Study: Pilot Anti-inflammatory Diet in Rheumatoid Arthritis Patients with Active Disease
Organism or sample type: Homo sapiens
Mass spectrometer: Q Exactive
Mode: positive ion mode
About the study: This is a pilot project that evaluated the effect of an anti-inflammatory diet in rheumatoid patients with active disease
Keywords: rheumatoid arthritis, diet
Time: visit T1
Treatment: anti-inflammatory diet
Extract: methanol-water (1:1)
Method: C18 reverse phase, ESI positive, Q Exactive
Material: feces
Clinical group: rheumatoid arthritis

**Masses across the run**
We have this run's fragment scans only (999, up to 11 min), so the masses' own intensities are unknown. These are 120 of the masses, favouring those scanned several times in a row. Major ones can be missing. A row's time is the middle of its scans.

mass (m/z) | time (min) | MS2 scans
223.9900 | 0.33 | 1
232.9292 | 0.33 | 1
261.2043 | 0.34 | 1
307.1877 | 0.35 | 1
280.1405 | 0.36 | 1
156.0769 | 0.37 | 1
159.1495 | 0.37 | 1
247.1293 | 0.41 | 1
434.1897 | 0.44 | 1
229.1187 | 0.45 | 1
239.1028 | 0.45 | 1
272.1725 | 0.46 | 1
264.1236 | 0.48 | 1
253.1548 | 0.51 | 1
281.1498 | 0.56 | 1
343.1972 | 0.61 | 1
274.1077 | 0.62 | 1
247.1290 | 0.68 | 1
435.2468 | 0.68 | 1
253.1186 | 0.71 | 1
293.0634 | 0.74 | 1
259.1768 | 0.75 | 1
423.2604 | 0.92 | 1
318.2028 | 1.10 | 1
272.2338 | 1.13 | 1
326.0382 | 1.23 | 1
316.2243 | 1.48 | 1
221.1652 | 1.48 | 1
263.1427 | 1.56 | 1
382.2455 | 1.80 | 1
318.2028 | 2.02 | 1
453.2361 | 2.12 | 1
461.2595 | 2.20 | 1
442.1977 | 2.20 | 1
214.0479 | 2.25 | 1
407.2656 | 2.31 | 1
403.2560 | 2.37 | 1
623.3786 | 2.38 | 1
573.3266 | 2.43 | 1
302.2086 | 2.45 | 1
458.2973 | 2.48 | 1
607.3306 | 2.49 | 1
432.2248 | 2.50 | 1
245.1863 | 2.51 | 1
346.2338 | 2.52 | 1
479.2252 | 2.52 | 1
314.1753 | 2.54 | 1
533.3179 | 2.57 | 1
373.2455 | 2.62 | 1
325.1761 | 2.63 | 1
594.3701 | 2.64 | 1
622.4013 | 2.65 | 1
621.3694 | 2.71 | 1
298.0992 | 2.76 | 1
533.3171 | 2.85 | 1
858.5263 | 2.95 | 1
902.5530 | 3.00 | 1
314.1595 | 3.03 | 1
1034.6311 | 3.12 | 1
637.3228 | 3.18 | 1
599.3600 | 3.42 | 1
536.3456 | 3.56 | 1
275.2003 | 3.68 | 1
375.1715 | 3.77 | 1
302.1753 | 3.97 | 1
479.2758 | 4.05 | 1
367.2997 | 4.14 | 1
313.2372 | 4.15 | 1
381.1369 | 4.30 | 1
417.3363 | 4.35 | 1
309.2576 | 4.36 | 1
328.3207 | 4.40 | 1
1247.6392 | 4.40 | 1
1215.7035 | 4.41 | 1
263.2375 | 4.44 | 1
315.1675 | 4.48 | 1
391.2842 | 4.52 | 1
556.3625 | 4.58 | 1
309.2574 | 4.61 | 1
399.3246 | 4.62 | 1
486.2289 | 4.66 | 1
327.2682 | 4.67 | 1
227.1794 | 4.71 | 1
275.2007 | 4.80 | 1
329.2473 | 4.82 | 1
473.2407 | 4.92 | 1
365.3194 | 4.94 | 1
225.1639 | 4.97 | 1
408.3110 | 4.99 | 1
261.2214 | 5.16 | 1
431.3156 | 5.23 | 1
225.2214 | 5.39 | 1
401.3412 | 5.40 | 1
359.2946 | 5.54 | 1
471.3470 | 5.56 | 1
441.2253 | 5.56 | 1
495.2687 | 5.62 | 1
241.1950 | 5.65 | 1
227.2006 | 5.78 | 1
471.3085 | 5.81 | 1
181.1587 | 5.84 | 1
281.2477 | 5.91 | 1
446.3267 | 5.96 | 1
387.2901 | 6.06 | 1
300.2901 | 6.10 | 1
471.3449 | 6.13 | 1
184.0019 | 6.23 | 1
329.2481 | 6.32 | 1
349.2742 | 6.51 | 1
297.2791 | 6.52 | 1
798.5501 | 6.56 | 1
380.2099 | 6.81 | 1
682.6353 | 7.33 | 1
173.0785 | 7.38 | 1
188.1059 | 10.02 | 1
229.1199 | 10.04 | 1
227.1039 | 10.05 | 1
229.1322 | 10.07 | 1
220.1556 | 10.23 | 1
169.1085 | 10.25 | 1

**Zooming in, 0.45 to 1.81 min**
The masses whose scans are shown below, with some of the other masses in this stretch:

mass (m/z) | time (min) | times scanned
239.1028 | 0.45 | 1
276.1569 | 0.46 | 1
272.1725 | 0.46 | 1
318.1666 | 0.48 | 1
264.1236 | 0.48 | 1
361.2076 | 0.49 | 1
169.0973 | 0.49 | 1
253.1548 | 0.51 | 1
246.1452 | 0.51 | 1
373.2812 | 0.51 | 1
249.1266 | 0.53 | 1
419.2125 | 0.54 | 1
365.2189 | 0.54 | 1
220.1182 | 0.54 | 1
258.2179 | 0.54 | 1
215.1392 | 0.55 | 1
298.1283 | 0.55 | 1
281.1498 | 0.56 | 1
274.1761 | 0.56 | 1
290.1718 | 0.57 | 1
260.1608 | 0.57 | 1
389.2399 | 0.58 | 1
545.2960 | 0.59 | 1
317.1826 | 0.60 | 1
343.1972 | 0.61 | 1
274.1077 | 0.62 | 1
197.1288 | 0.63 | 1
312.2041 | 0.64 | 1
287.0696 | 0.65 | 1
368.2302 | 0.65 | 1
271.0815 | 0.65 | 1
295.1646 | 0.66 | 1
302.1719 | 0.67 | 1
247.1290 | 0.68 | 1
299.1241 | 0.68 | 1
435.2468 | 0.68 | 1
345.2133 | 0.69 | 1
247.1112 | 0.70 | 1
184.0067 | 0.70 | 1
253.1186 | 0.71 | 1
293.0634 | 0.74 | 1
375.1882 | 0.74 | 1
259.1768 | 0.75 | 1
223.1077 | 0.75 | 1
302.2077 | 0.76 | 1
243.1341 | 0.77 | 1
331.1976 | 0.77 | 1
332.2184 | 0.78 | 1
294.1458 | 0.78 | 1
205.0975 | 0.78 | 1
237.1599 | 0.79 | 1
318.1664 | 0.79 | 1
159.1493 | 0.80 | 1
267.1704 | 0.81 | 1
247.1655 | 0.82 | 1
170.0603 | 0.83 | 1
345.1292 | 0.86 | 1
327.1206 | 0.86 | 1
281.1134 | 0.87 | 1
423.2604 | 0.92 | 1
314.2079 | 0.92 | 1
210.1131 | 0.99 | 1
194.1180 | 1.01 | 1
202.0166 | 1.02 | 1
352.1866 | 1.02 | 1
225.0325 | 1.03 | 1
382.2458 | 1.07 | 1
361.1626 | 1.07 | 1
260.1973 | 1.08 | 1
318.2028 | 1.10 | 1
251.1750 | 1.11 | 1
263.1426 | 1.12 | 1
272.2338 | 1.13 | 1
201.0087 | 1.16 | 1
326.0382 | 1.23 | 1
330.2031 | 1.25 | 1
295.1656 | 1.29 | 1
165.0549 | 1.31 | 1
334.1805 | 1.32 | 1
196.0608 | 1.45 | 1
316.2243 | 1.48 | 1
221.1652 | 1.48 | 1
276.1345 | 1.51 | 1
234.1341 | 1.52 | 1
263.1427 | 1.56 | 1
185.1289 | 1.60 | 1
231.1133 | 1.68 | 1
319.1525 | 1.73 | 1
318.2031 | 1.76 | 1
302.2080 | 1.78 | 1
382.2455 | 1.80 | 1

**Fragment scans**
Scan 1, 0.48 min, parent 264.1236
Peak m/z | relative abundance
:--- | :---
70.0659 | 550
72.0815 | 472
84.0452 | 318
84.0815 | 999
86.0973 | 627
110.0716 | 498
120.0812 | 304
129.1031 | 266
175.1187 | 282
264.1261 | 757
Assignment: Candidate ion formulas, none certain: C14H18NO4+, score 0.76. Assuming C14H18NO4+: fragment formulas: 120.0812 C8H10N+, 86.0973 C5H12N+, 84.0815 C5H10N+, 84.0452 C4H6NO+, 72.0815 C4H10N+, 70.0659 C4H8N+. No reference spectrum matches.

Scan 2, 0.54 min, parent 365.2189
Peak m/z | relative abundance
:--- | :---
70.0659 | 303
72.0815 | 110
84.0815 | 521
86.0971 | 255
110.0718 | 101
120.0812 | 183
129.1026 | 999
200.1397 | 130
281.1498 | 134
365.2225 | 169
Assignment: C18H29N4O4+; most likely C18H28N4O4 as [M+H]+. No structure assigned.
Peak assignments:
365.2225 = C18H29N4O4+ (precursor)
281.1498 = C14H21N2O4+ (C4H8N2 lost)
200.1397 = C9H18N3O2+
129.1026 = C6H13N2O+
120.0812 = C8H10N+
110.0718 = C5H8N3+
86.0971 = C5H12N+
84.0815 = C5H10N+
72.0815 = C4H10N+
70.0659 = C4H8N+
Structure candidates for C18H28N4O4 [M+H]+, most likely first:
0.05 Ala-Lys-Phe, CC(N)C(=O)NC(CCCCN)C(=O)NC(Cc1ccccc1)C(=O)O
0.05 Lys-Ala-Phe, CC(NC(=O)C(N)CCCCN)C(=O)NC(Cc1ccccc1)C(=O)O
0.04 Phe-Ala-Lys, CC(NC(=O)C(N)Cc1ccccc1)C(=O)NC(CCCCN)C(=O)O
0.03 alanylphenylalanyllysine, CC(N)C(=O)NC(Cc1ccccc1)C(=O)NC(CCCCN)C(=O)O
0.83 none of these

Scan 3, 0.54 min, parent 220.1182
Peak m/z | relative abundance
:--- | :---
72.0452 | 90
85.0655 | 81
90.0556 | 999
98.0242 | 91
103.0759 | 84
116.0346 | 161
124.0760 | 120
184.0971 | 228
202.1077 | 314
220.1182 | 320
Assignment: Level 2: pantothenic acid | C9H17NO5 | [M+H]+ | C(=O)(O)CCNC(=O)C(O)C(C)(C)CO Stereochemistry is not determined.
Peak assignments:
220.1182 = C9H18NO5+ (precursor)
202.1077 = C9H16NO4+ (H2O lost)
184.0971 = C9H14NO3+ (2 H2O lost)
124.0760 = C7H10NO+
116.0346 = C4H6NO3+ from *C(=O)NCCC(=O)O
103.0759 = C5H11O2+ from *C(O)C(C)(C)CO
98.0242 = C4H4NO2+
90.0556 = C3H8NO2+
85.0655 = C5H9O+
72.0452 = C3H6NO+

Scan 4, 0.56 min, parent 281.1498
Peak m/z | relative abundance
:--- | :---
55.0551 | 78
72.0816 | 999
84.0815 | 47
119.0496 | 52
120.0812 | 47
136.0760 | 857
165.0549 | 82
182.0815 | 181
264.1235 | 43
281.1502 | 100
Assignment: Level 3: C14H20N2O4 | [M+H]+ | Val-Tyr or isomer | CC(C)C(N)C(=O)NC(Cc1ccc(O)cc1)C(=O)O.
Peak assignments:
281.1502 = C14H21N2O4+ (precursor)
182.0815 = C9H12NO3+ (C5H9NO lost)
165.0549 = C9H9O3+
136.0760 = C8H10NO+
119.0496 = C8H7O+
72.0816 = C4H10N+
55.0551 = C4H7+

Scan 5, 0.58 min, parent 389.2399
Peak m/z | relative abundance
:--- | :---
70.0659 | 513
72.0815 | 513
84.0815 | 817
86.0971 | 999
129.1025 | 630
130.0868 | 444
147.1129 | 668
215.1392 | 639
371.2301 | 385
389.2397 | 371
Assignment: [M+H]+ of C17H32N4O6; a weak lead is glutamylleucyllysine, CC(C)CC(NC(=O)C(N)CCC(=O)O)C(=O)NC(CCCCN)C(=O)O or something close to it.
Peak assignments:
389.2397 = C17H33N4O6+ (precursor)
371.2301 = C17H31N4O5+ (H2O lost)
215.1392 = C10H19N2O3+
147.1129 = C6H15N2O2+
130.0868 = C6H12NO2+
129.1025 = C6H13N2O+
86.0971 = C5H12N+
84.0815 = C5H10N+
72.0815 = C4H10N+
70.0659 = C4H8N+
Structure candidates for C17H32N4O6 [M+H]+, most likely first:
0.21 glutamylleucyllysine, CC(C)CC(NC(=O)C(N)CCC(=O)O)C(=O)NC(CCCCN)C(=O)O
0.09 leucylglutamyllysine, CC(C)CC(N)C(=O)NC(CCC(=O)O)C(=O)NC(CCCCN)C(=O)O
0.06 glutamylisoleucyllysine, CCC(C)C(NC(=O)C(N)CCC(=O)O)C(=O)NC(CCCCN)C(=O)O
0.04 IEK, CCC(C)C(N)C(=O)NC(CCC(=O)O)C(=O)NC(CCCCN)C(=O)O
0.60 none of these

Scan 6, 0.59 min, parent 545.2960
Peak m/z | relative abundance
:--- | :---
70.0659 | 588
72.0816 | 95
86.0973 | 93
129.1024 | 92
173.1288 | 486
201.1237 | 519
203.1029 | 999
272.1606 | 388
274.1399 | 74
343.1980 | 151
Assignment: C23H41N6O9+; most likely C23H40N6O9 as [M+H]+. No structure assigned. Class: Polypeptides.
Peak assignments:
274.1399 = C11H20N3O5+
272.1606 = C12H22N3O4+
203.1029 = C8H15N2O4+
201.1237 = C9H17N2O3+
173.1288 = C8H17N2O2+
129.1024 = C6H13N2O+
86.0973 = C5H12N+
72.0816 = C4H10N+
70.0659 = C4H8N+
Structure candidates for C23H40N6O9 [M+H]+, most likely first:
0.46 CC(NC(=O)C(NC(=O)C(N)C(C)O)C(C)C)C(=O)NC(C)C(=O)N1CCCC1C(=O)NC(CO)C(=O)O
0.54 none of these

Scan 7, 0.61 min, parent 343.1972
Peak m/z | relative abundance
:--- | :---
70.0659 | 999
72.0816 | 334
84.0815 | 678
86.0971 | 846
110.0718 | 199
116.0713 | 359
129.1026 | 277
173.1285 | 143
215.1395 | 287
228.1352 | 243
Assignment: [M+H]+ of C15H26N4O5; a weak lead is Leu-Asn-Pro, CC(C)CC(N)C(=O)NC(CC(N)=O)C(=O)N1CCCC1C(=O)O or something close to it.
Peak assignments:
228.1352 = C10H18N3O3+
215.1395 = C10H19N2O3+
173.1285 = C8H17N2O2+
129.1026 = C6H13N2O+
116.0713 = C5H10NO2+
110.0718 = C5H8N3+
86.0971 = C5H12N+
84.0815 = C5H10N+
72.0816 = C4H10N+
70.0659 = C4H8N+
Structure candidates for C15H26N4O5 [M+H]+, most likely first:
0.05 Leu-Asn-Pro, CC(C)CC(N)C(=O)NC(CC(N)=O)C(=O)N1CCCC1C(=O)O
0.04 Gln-Val-Pro, CC(C)C(NC(=O)C(N)CCC(N)=O)C(=O)N1CCCC1C(=O)O
0.04 Asn-Ile-Pro, CCC(C)C(NC(=O)C(N)CC(N)=O)C(=O)N1CCCC1C(=O)O
0.87 none of these

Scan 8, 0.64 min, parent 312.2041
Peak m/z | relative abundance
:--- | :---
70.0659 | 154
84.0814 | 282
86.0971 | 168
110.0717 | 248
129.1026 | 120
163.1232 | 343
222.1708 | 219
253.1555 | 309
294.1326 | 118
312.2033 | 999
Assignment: Low-mass fragments fit 163.1232 C10H15N2+, 129.1026 C6H13N2O+, 110.0717 C5H8N3+, 86.0971 C5H12N+, 84.0814 C5H10N+, 70.0659 C4H8N+. Commonly read as 110.0717 (histidine immonium), 86.0971 (leucine or isoleucine immonium), 84.0814 (lysine or pipecolate immonium), though other structures fit. Candidate ion formulas, none certain: C14H26N5O3+, score 0.08. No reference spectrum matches.

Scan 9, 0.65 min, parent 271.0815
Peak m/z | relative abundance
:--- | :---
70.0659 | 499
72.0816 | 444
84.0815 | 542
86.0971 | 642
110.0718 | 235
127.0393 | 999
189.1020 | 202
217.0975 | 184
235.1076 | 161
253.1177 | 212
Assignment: Low-mass fragments fit 127.0393 C6H7O3+, 110.0718 C5H8N3+, 84.0815 C5H10N+, 70.0659 C4H8N+. Commonly read as 110.0718 (histidine immonium), 84.0815 (lysine or pipecolate immonium), 70.0659 (proline immonium), though other structures fit. No formula scored well. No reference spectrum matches.

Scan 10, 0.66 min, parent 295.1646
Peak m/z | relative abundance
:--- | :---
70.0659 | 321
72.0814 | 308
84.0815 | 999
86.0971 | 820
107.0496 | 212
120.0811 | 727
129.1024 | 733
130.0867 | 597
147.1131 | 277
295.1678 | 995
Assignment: C15H23N2O4+; most likely C15H22N2O4 as [M+H]+. No structure assigned.
Peak assignments:
295.1678 = C15H23N2O4+ (precursor)
147.1131 = C6H15N2O2+
130.0867 = C6H12NO2+
129.1024 = C6H13N2O+
120.0811 = C8H10N+
107.0496 = C7H7O+
86.0971 = C5H12N+
84.0815 = C5H10N+
72.0814 = C4H10N+
70.0659 = C4H8N+
Structure candidates for C15H22N2O4 [M+H]+, most likely first:
0.10 NCCCCC(NC(Cc1ccccc1)C(=O)O)C(=O)O
0.08 2-(6-aminohexanoylamino)-3-(4-hydroxyphenyl)propanoic acid, NCCCCCC(=O)NC(Cc1ccc(O)cc1)C(=O)O
0.03 NCCCCC(NC(=O)CCc1ccc(O)cc1)C(=O)O (in silico)
0.79 none of these

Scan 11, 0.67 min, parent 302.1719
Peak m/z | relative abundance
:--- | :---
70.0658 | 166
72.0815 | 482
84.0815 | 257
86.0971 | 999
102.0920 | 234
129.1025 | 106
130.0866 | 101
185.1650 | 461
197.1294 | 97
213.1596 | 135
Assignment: Ion formula probably C13H24N3O5+. This ion alone may not settle the call.
Peak assignments:
213.1596 = C11H21N2O2+ (C2H3NO3 lost)
197.1294 = C10H17N2O2+
185.1650 = C10H21N2O+
130.0866 = C6H12NO2+
129.1025 = C6H13N2O+
102.0920 = C5H12NO+
86.0971 = C5H12N+
84.0815 = C5H10N+
72.0815 = C4H10N+
70.0658 = C4H8N+

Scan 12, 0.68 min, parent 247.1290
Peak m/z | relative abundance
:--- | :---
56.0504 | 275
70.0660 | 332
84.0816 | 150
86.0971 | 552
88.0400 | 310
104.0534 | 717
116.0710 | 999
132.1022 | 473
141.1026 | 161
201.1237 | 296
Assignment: [M+H]+ of C10H18N2O5; a weak lead is Asp-Ile, CCC(C)C(NC(=O)C(N)CC(=O)O)C(=O)O or something close to it. Class: Carboxylic acids and derivatives.
Peak assignments:
201.1237 = C9H17N2O3+ (CH2O2 lost)
141.1026 = C7H13N2O+
132.1022 = C6H14NO2+
116.0710 = C5H10NO2+
88.0400 = C3H6NO2+
86.0971 = C5H12N+
84.0816 = C5H10N+
70.0660 = C4H8N+
56.0504 = C3H6N+

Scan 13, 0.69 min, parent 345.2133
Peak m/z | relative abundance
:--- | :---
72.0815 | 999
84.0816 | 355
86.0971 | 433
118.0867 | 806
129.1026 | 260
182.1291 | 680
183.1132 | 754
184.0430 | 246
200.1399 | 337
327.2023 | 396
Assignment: [M+H]+ of C15H28N4O5; a weak lead is Gln-Val-Val, CC(C)C(NC(=O)C(NC(=O)C(N)CCC(N)=O)C(C)C)C(=O)O or something close to it.
Peak assignments:
200.1399 = C9H18N3O2+
183.1132 = C9H15N2O2+
182.1291 = C9H16N3O+
129.1026 = C6H13N2O+
118.0867 = C5H12NO2+
86.0971 = C5H12N+
84.0816 = C5H10N+
72.0815 = C4H10N+
Structure candidates for C15H28N4O5 [M+H]+, most likely first:
0.39 Gln-Val-Val, CC(C)C(NC(=O)C(NC(=O)C(N)CCC(N)=O)C(C)C)C(=O)O
0.61 none of these

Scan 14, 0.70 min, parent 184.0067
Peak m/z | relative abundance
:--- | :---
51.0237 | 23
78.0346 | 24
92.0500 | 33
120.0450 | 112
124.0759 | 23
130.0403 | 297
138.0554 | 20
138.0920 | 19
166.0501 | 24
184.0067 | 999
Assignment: Ion formula probably C7H6NO3S+. The call may need more than this one scan.

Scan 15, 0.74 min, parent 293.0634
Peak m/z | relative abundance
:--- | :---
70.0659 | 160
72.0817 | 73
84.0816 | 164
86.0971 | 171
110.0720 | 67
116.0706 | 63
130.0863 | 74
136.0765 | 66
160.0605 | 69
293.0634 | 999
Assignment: Low-mass fragments fit 130.0863 C6H12NO2+, 116.0706 C5H10NO2+, 110.0720 C5H8N3+, 86.0971 C5H12N+, 84.0816 C5H10N+, 70.0659 C4H8N+. Commonly read as 110.0720 (histidine immonium), 86.0971 (leucine or isoleucine immonium), 84.0816 (lysine or pipecolate immonium), though other structures fit. No formula scored well. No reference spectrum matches.

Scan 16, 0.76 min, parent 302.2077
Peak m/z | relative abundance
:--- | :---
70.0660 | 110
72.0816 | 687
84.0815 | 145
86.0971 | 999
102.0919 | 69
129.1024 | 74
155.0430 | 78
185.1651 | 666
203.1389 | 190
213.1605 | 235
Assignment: [M+H]+ of C14H27N3O4; a weak lead is Ile-Val-Ala, CCC(C)C(N)C(=O)NC(C(=O)NC(C)C(=O)O)C(C)C or something close to it.
Peak assignments:
213.1605 = C11H21N2O2+ (C3H7NO2 lost)
203.1389 = C9H19N2O3+ (C5H9NO lost)
185.1651 = C10H21N2O+
129.1024 = C6H13N2O+
102.0919 = C5H12NO+
86.0971 = C5H12N+
84.0815 = C5H10N+
72.0816 = C4H10N+
70.0660 = C4H8N+
Structure candidates for C14H27N3O4 [M+H]+, most likely first:
0.24 Ile-Val-Ala, CCC(C)C(N)C(=O)NC(C(=O)NC(C)C(=O)O)C(C)C
0.04 Val-Ile-Ala, CCC(C)C(NC(=O)C(N)C(C)C)C(=O)NC(C)C(=O)O
0.03 Leu-Val-Ala, CC(C)CC(N)C(=O)NC(C(=O)NC(C)C(=O)O)C(C)C
0.69 none of these

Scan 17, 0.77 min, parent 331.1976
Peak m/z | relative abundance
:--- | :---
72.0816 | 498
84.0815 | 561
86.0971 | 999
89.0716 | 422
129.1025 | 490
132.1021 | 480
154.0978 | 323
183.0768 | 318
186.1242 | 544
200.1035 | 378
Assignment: [M+H]+ of C14H26N4O5; a weak lead is Asn-Val-Val, CC(C)C(NC(=O)C(NC(=O)C(N)CC(N)=O)C(C)C)C(=O)O or something close to it.
Peak assignments:
200.1035 = C8H14N3O3+
186.1242 = C8H16N3O2+
183.0768 = C8H11N2O3+
154.0978 = C7H12N3O+
132.1021 = C6H14NO2+
129.1025 = C6H13N2O+
89.0716 = C3H9N2O+
86.0971 = C5H12N+
84.0815 = C5H10N+
72.0816 = C4H10N+
Structure candidates for C14H26N4O5 [M+H]+, most likely first:
0.35 Asn-Val-Val, CC(C)C(NC(=O)C(NC(=O)C(N)CC(N)=O)C(C)C)C(=O)O
0.04 Gln-Ala-Leu, CC(C)CC(NC(=O)C(C)NC(=O)C(N)CCC(N)=O)C(=O)O
0.61 none of these

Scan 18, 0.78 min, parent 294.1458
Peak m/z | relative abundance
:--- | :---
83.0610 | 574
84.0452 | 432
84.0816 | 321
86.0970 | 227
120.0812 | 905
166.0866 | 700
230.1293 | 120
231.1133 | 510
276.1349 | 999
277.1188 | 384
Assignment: [M+H]+ of C14H19N3O4; a weak lead is Gln-Phe, NC(=O)CCC(N)C(=O)NC(Cc1ccccc1)C(=O)O or something close to it.
Peak assignments:
277.1188 = C14H17N2O4+ (NH3 lost)
276.1349 = C14H18N3O3+ (H2O lost)
231.1133 = C13H15N2O2+ (CH5NO2 lost)
230.1293 = C13H16N3O+ (CH2O2 + H2O lost)
166.0866 = C9H12NO2+
120.0812 = C8H10N+
86.0970 = C5H12N+
84.0816 = C5H10N+
84.0452 = C4H6NO+
83.0610 = C4H7N2+

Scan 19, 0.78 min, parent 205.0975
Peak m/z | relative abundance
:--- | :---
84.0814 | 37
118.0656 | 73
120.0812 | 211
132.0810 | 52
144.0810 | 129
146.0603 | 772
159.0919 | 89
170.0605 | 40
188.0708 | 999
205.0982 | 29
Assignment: C11H12N2O2, seen as [M+H]+. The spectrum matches Tryptophan, NC(Cc1c[nH]c2ccccc12)C(=O)O (MSI level 2). Could also be O=C(O)CNCc1c[nH]c2ccccc12.
Peak assignments:
205.0982 = C11H13N2O2+ (precursor)
188.0708 = C11H10NO2+ (NH3 lost)
170.0605 = C11H8NO+ (H2O + NH3 lost)
159.0919 = C10H11N2+ (CH2O2 lost)
146.0603 = C9H8NO+ (C2H5NO lost)
144.0810 = C10H10N+ (CH3NO2 lost)
132.0810 = C9H10N+ (C2H3NO2 lost)
118.0656 = C8H8N+ (C3H5NO2 lost)

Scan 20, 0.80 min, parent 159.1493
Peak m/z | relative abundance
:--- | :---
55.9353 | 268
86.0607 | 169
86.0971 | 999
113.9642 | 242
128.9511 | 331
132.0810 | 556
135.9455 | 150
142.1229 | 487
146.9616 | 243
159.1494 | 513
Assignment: C8H19N2O+; most likely C8H18N2O as [M+H]+. No structure assigned.

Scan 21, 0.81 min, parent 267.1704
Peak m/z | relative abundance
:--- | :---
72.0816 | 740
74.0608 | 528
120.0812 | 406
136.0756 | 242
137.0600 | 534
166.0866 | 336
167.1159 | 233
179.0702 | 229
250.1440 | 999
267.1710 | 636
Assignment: Tentatively COc1cc(CCC(=O)NCCCCN)ccc1O (C14H22N2O3, [M+H]+).
Peak assignments:
267.1710 = C14H23N2O3+ (precursor)
250.1440 = C14H20NO3+ (NH3 lost)
179.0702 = C10H11O3+ (C4H12N2 lost)
166.0866 = C9H12NO2+
137.0600 = C8H9O2+
136.0756 = C8H10NO+
120.0812 = C8H10N+
74.0608 = C3H8NO+
72.0816 = C4H10N+
Structure candidates for C14H22N2O3 [M+H]+, most likely first:
0.51 COc1cc(CCC(=O)NCCCCN)ccc1O
0.03 COc1ccc(CCC(=O)NCCCCN)cc1O (in silico)
0.46 none of these

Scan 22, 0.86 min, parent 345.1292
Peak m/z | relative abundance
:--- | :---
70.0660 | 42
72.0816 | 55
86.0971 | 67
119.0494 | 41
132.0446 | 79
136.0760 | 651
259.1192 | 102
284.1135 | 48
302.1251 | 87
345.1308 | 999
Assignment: Mass differences fit HNCO to 302.1251. Candidate ion formulas, none certain: C14H21N2O8+, score 0.86. Top candidate: [M+H]+ of C14H20N2O8. Assuming C14H21N2O8+: assigned ions: 302.1251 C13H20NO7+, 284.1135 C13H18NO6+, 259.1192 C12H19O6+, 136.0760 C8H10NO+, 132.0446 C8H6NO+, 119.0494 C8H7O+, 86.0971 C5H12N+, 72.0816 C4H10N+, 70.0660 C4H8N+. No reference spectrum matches.

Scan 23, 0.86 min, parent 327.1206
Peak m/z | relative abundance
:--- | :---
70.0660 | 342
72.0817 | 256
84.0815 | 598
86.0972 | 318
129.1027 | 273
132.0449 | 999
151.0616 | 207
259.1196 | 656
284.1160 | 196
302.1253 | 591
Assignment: Mass differences fit HNCO to 284.1160. Low-mass fragments fit 151.0616 C6H7N4O+, 129.1027 C6H13N2O+, 86.0972 C5H12N+, 84.0815 C5H10N+. Commonly read as 86.0972 (leucine or isoleucine immonium), 84.0815 (lysine or pipecolate immonium), though other structures fit. Candidate ion formulas, none certain: C15H15N6O3+, score 0.15. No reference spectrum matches.

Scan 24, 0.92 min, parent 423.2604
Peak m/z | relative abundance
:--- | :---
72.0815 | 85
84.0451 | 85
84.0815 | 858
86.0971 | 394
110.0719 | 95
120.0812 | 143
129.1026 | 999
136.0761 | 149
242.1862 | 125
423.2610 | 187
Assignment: [M+H]+ of C21H34N4O5; a weak lead is Lys-Leu-Tyr, CC(C)CC(NC(=O)C(N)CCCCN)C(=O)NC(Cc1ccc(O)cc1)C(=O)O or something close to it.
Peak assignments:
423.2610 = C21H35N4O5+ (precursor)
242.1862 = C12H24N3O2+
136.0761 = C8H10NO+
129.1026 = C6H13N2O+
120.0812 = C8H10N+
110.0719 = C5H8N3+
86.0971 = C5H12N+
84.0815 = C5H10N+
84.0451 = C4H6NO+
72.0815 = C4H10N+
Structure candidates for C21H34N4O5 [M+H]+, most likely first:
0.24 Lys-Leu-Tyr, CC(C)CC(NC(=O)C(N)CCCCN)C(=O)NC(Cc1ccc(O)cc1)C(=O)O
0.13 Lys-Ile-Tyr, CCC(C)C(NC(=O)C(N)CCCCN)C(=O)NC(Cc1ccc(O)cc1)C(=O)O
0.11 Leu-Lys-Tyr, CC(C)CC(N)C(=O)NC(CCCCN)C(=O)NC(Cc1ccc(O)cc1)C(=O)O
0.52 none of these

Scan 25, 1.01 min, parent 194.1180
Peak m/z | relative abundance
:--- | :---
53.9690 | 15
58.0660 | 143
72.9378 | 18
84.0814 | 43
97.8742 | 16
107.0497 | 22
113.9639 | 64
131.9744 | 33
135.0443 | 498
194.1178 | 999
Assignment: Tentatively (4-carboxyphenyl)methyl-trimethylazanium, C[N+](C)(C)Cc1ccc(C(=O)O)cc1 (C11H16NO2, [M]+).
Peak assignments:
194.1178 = C11H16NO2+ (precursor)
135.0443 = C8H7O2+ (C3H9N lost)
107.0497 = C7H7O+ (C4H9NO lost)
84.0814 = C5H10N+
58.0660 = C3H8N+
Structure candidates for C11H16NO2 [M]+, most likely first:
0.56 (4-carboxyphenyl)methyl-trimethylazanium, C[N+](C)(C)Cc1ccc(C(=O)O)cc1
0.06 (3-carboxyphenyl)methyl-trimethylazanium, C[N+](C)(C)Cc1cccc(C(=O)O)c1
0.38 none of these

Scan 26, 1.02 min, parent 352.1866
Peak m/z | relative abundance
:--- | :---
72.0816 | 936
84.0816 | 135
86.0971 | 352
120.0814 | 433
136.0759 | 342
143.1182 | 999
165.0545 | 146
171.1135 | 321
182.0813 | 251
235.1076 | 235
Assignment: [M+H]+ of C17H25N3O5; a weak lead is Val-Ala-Tyr, CC(NC(=O)C(N)C(C)C)C(=O)NC(Cc1ccc(O)cc1)C(=O)O or something close to it.
Peak assignments:
235.1076 = C12H15N2O3+
182.0813 = C9H12NO3+
171.1135 = C8H15N2O2+
165.0545 = C9H9O3+
143.1182 = C7H15N2O+
136.0759 = C8H10NO+
120.0814 = C8H10N+
86.0971 = C5H12N+
84.0816 = C5H10N+
72.0816 = C4H10N+
Structure candidates for C17H25N3O5 [M+H]+, most likely first:
0.36 Val-Ala-Tyr, CC(NC(=O)C(N)C(C)C)C(=O)NC(Cc1ccc(O)cc1)C(=O)O
0.03 Ala-Val-Tyr, CC(N)C(=O)NC(C(=O)NC(Cc1ccc(O)cc1)C(=O)O)C(C)C
0.61 none of these

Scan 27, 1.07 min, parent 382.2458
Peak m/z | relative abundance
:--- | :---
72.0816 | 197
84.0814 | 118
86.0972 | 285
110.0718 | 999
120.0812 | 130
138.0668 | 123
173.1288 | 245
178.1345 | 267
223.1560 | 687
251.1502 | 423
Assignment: C18H32N5O4+; most likely C18H31N5O4 as [M+H]+. No structure assigned.
Peak assignments:
251.1502 = C12H19N4O2+
223.1560 = C11H19N4O+
178.1345 = C10H16N3+
173.1288 = C8H17N2O2+
138.0668 = C6H8N3O+
120.0812 = C8H10N+
110.0718 = C5H8N3+
86.0972 = C5H12N+
84.0814 = C5H10N+
72.0816 = C4H10N+
Structure candidates for C18H31N5O4 [M+H]+, most likely first:
0.16 CC(C)CC(NC(=O)C(CC(C)C)NC(=O)C(N)Cc1cnc[nH]1)C(=O)O
0.08 CCC(C)C(NC(=O)C(CC(C)C)NC(=O)C(N)Cc1cnc[nH]1)C(=O)O
0.08 CCC(C)C(NC(=O)C(NC(=O)C(N)Cc1cnc[nH]1)C(C)CC)C(=O)O
0.06 CCC(C)C(NC(=O)C(N)Cc1cnc[nH]1)C(=O)NC(CC(C)C)C(=O)O
0.62 none of these

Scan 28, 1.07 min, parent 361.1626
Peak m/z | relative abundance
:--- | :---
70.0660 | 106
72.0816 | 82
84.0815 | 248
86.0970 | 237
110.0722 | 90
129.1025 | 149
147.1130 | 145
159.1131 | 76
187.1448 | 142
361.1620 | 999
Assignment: Low-mass fragments fit 159.1131 C7H15N2O2+, 147.1130 C6H15N2O2+, 129.1025 C6H13N2O+, 86.0970 C5H12N+, 84.0815 C5H10N+, 72.0816 C4H10N+. Commonly read as 86.0970 (leucine or isoleucine immonium), 84.0815 (lysine or pipecolate immonium), though other structures fit. Candidate ion formulas, none certain: C16H21N6O4+, score 0.29. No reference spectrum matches.

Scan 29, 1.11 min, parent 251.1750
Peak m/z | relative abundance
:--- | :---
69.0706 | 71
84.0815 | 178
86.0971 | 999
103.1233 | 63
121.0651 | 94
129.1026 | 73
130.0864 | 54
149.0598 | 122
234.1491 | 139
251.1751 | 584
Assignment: Ion formula probably C14H23N2O2+.
Peak assignments:
251.1751 = C14H23N2O2+ (precursor)
234.1491 = C14H20NO2+ (NH3 lost)
149.0598 = C9H9O2+
130.0864 = C6H12NO2+
129.1026 = C6H13N2O+
121.0651 = C8H9O+
103.1233 = C5H15N2+
86.0971 = C5H12N+
84.0815 = C5H10N+
69.0706 = C5H9+

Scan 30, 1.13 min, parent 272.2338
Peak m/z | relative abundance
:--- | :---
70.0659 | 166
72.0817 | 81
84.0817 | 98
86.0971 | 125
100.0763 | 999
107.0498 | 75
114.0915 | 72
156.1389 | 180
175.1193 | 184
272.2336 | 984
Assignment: C14H30N3O2+; most likely C14H29N3O2 as [M+H]+. No structure assigned.
Peak assignments:
272.2336 = C14H30N3O2+ (precursor)
156.1389 = C9H18NO+
114.0915 = C6H12NO+
107.0498 = C7H7O+
100.0763 = C5H10NO+
86.0971 = C5H12N+
84.0817 = C5H10N+
72.0817 = C4H10N+
70.0659 = C4H8N+

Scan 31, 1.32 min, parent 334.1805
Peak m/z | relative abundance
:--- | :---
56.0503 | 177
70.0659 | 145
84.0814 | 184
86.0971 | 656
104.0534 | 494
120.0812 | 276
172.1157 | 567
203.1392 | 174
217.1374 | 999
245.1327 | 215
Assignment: [M+H]+ of C14H27N3O4S; a weak lead is Met-Leu-Ala, CSCCC(N)C(=O)NC(CC(C)C)C(=O)NC(C)C(=O)O or something close to it.
Peak assignments:
245.1327 = C11H21N2O2S+ (C3H7NO2 lost)
217.1374 = C10H21N2OS+
203.1392 = C9H19N2O3+
172.1157 = C9H18NS+
120.0812 = C8H10N+
104.0534 = C4H10NS+
86.0971 = C5H12N+
84.0814 = C5H10N+
70.0659 = C4H8N+
56.0503 = C3H6N+
Structure candidates for C14H27N3O4S [M+H]+, most likely first:
0.13 Met-Leu-Ala, CSCCC(N)C(=O)NC(CC(C)C)C(=O)NC(C)C(=O)O
0.09 Met-Ile-Ala, CCC(C)C(NC(=O)C(N)CCSC)C(=O)NC(C)C(=O)O
0.78 none of these

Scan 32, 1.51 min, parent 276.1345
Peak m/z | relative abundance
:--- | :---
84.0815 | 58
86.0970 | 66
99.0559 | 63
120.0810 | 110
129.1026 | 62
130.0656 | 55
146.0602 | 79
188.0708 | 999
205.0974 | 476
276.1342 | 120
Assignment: [M+H]+ of C14H17N3O3; probably Alanyl-tryptophan, CC(N)C(=O)NC(Cc1c[nH]c2ccccc12)C(=O)O or a near isomer.
Peak assignments:
276.1342 = C14H18N3O3+ (precursor)
205.0974 = C11H13N2O2+ (C3H5NO lost)
188.0708 = C11H10NO2+ (C3H8N2O lost)
146.0602 = C9H8NO+
130.0656 = C9H8N+
129.1026 = C6H13N2O+
120.0810 = C8H10N+
99.0559 = C4H7N2O+
86.0970 = C5H12N+
84.0815 = C5H10N+

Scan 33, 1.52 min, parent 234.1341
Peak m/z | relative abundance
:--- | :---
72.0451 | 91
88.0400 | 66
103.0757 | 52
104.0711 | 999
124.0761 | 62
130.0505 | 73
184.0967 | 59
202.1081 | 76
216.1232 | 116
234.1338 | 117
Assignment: Tentatively Methyl pantothenate, COC(=O)CCNC(=O)C(O)C(C)(C)CO (C10H19NO5, [M+H]+). Class: Carboxylic acids and derivatives.
Peak assignments:
234.1338 = C10H20NO5+ (precursor)
216.1232 = C10H18NO4+ (H2O lost)
202.1081 = C9H16NO4+ (CH4O lost)
184.0967 = C9H14NO3+
130.0505 = C5H8NO3+
124.0761 = C7H10NO+
104.0711 = C4H10NO2+
103.0757 = C5H11O2+
88.0400 = C3H6NO2+
72.0451 = C3H6NO+
Structure candidates for C10H19NO5 [M+H]+, most likely first:
0.64 Methyl pantothenate, COC(=O)CCNC(=O)C(O)C(C)(C)CO
0.36 none of these

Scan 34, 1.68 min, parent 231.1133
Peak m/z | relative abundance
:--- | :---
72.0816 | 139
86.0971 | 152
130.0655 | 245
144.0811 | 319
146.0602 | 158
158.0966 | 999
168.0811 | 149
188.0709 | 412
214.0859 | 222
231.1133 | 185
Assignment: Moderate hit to Tetrahydroharman-3-carboxylic acid, CC1NC(C(=O)O)Cc2c1[nH]c1ccccc21; C13H14N2O2 as [M+H]+. The formula is firmer than the structure.
Peak assignments:
231.1133 = C13H15N2O2+ (precursor)
188.0709 = C11H10NO2+ (C2H5N lost)
168.0811 = C12H10N+ (CH5NO2 lost)
158.0966 = C11H12N+ (C2H3NO2 lost)
146.0602 = C9H8NO+ (C4H7NO lost)
144.0811 = C10H10N+ (C3H5NO2 lost)
130.0655 = C9H8N+

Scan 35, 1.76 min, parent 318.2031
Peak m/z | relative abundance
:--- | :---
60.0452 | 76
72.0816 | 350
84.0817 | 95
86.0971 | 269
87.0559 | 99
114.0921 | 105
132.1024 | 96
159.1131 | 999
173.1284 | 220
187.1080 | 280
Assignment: C14H28N3O5+; most likely C14H27N3O5 as [M+H]+. No structure assigned.
Peak assignments:
187.1080 = C8H15N2O3+
173.1284 = C8H17N2O2+
159.1131 = C7H15N2O2+
132.1024 = C6H14NO2+
114.0921 = C6H12NO+
87.0559 = C3H7N2O+
86.0971 = C5H12N+
84.0817 = C5H10N+
72.0816 = C4H10N+
60.0452 = C2H6NO+
Structure candidates for C14H27N3O5 [M+H]+, most likely first:
0.20 Ser-Val-Ile, CCC(C)C(NC(=O)C(NC(=O)C(N)CO)C(C)C)C(=O)O
0.15 Ser-Val-Leu, CC(C)CC(NC(=O)C(NC(=O)C(N)CO)C(C)C)C(=O)O
0.07 Ser-Leu-Val, CC(C)CC(NC(=O)C(N)CO)C(=O)NC(C(=O)O)C(C)C
0.58 none of these

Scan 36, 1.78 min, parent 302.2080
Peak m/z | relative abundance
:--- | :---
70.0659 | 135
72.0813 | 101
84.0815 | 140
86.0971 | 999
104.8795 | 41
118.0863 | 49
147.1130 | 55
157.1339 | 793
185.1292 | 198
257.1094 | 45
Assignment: [M+H]+ of C14H27N3O4; a weak lead is Ala-Ile-Val, CCC(C)C(NC(=O)C(C)N)C(=O)NC(C(=O)O)C(C)C or something close to it.
Peak assignments:
185.1292 = C9H17N2O2+
157.1339 = C8H17N2O+
147.1130 = C6H15N2O2+
118.0863 = C5H12NO2+
86.0971 = C5H12N+
84.0815 = C5H10N+
72.0813 = C4H10N+
70.0659 = C4H8N+

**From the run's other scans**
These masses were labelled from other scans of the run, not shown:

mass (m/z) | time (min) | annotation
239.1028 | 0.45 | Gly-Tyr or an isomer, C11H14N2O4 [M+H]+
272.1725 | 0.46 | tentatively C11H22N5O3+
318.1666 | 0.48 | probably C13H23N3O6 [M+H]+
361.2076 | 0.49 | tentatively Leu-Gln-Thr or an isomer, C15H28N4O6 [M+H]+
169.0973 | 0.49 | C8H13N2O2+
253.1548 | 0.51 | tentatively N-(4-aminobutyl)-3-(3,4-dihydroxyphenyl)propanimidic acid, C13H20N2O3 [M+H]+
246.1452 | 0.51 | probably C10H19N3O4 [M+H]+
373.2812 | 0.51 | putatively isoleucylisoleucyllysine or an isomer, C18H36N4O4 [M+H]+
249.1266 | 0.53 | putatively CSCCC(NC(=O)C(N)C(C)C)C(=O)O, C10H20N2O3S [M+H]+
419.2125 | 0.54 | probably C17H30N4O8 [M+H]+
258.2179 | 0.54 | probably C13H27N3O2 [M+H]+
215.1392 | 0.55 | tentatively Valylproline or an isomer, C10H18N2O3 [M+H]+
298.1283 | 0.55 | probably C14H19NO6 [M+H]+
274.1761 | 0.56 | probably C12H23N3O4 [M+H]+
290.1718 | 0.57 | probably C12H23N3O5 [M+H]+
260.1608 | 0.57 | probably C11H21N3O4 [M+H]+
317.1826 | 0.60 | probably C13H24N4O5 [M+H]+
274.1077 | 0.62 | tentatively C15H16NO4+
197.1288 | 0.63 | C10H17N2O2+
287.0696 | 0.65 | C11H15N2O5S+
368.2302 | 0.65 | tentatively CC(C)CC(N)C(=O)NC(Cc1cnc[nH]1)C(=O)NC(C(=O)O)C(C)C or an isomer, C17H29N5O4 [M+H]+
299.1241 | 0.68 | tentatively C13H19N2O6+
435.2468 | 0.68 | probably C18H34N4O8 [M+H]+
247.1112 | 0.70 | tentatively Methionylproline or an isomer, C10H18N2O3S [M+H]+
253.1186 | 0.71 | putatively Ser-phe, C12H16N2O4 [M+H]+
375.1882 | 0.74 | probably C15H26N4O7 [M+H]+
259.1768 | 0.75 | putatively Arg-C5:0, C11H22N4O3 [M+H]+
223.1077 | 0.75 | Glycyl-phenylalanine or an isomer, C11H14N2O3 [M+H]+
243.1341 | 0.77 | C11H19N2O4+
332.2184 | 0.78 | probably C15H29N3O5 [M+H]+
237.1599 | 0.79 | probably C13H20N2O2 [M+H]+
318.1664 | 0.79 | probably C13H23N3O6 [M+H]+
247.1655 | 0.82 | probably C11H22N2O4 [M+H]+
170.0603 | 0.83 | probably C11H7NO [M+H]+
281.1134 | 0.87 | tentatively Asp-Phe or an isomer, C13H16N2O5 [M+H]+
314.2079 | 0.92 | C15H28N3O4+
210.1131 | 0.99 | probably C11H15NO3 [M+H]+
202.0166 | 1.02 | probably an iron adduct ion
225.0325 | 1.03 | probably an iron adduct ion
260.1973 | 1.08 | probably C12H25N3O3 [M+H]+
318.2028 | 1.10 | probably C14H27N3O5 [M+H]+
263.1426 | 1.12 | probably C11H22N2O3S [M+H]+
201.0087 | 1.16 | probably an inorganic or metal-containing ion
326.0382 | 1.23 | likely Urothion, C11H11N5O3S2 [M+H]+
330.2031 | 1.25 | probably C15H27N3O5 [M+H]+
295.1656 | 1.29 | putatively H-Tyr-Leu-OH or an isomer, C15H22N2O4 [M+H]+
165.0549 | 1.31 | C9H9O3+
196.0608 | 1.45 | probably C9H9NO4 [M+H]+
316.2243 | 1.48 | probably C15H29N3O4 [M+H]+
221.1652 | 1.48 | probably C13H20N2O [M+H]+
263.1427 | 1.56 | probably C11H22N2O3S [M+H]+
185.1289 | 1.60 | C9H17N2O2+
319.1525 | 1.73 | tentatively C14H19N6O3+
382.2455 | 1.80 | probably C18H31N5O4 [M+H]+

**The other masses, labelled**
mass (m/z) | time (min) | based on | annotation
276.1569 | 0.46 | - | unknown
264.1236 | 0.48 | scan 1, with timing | probably [M+H-NH3]+ of the molecule that gives 281.1498 (tentatively Val-Tyr or an isomer)
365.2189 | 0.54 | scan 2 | probably C18H28N4O4 [M+H]+
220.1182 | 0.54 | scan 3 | putatively pantothenic acid, C9H17NO5 [M+H]+
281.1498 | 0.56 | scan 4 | tentatively Val-Tyr or an isomer, C14H20N2O4 [M+H]+
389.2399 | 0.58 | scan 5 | tentatively glutamylleucyllysine or an isomer, C17H32N4O6 [M+H]+
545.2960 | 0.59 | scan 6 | probably C23H40N6O9 [M+H]+
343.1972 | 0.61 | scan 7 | tentatively Leu-Asn-Pro or an isomer, C15H26N4O5 [M+H]+
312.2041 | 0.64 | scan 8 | unknown
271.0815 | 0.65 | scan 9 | unknown
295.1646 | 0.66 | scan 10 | probably C15H22N2O4 [M+H]+
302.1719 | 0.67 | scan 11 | tentatively C13H24N3O5+
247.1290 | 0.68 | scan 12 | tentatively Asp-Ile or an isomer, C10H18N2O5 [M+H]+
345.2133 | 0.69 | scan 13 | tentatively Gln-Val-Val or an isomer, C15H28N4O5 [M+H]+
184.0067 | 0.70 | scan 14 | tentatively C7H6NO3S+
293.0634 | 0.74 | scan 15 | unknown
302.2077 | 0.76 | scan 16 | tentatively Ile-Val-Ala or an isomer, C14H27N3O4 [M+H]+
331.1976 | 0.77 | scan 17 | tentatively Asn-Val-Val or an isomer, C14H26N4O5 [M+H]+
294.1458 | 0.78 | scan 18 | tentatively Gln-Phe or an isomer, C14H19N3O4 [M+H]+
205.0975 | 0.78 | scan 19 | putatively Tryptophan or an isomer, C11H12N2O2 [M+H]+
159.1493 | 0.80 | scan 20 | probably C8H18N2O [M+H]+
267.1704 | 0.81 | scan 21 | tentatively COc1cc(CCC(=O)NCCCCN)ccc1O, C14H22N2O3 [M+H]+
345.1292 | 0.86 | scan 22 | unknown
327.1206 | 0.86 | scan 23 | unknown
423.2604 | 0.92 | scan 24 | tentatively Lys-Leu-Tyr or an isomer, C21H34N4O5 [M+H]+
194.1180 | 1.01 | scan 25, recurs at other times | tentatively (4-carboxyphenyl)methyl-trimethylazanium, C11H16NO2 [M]+, usually a lab contaminant (perhaps background, or a peak's tail)
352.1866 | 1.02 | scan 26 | tentatively Val-Ala-Tyr or an isomer, C17H25N3O5 [M+H]+
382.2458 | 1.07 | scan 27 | probably C18H31N5O4 [M+H]+
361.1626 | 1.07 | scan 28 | unknown
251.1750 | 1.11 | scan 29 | tentatively C14H23N2O2+
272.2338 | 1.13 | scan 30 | probably C14H29N3O2 [M+H]+
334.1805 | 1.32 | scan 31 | tentatively Met-Leu-Ala or an isomer, C14H27N3O4S [M+H]+
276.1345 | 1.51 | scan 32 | likely Alanyl-tryptophan or an isomer, C14H17N3O3 [M+H]+
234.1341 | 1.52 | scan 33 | tentatively Methyl pantothenate, C10H19NO5 [M+H]+
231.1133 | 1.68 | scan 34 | tentatively Tetrahydroharman-3-carboxylic acid or an isomer, C13H14N2O2 [M+H]+
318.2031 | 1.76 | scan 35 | probably C14H27N3O5 [M+H]+
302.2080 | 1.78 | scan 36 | tentatively Ala-Ile-Val or an isomer, C14H27N3O4 [M+H]+

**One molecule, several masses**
- At 0.56 min, 2 masses probably come from one molecule, tentatively Val-Tyr or an isomer (C14H20N2O4): 281.1498 [M+H]+ and 264.1236 [M+H-NH3]+.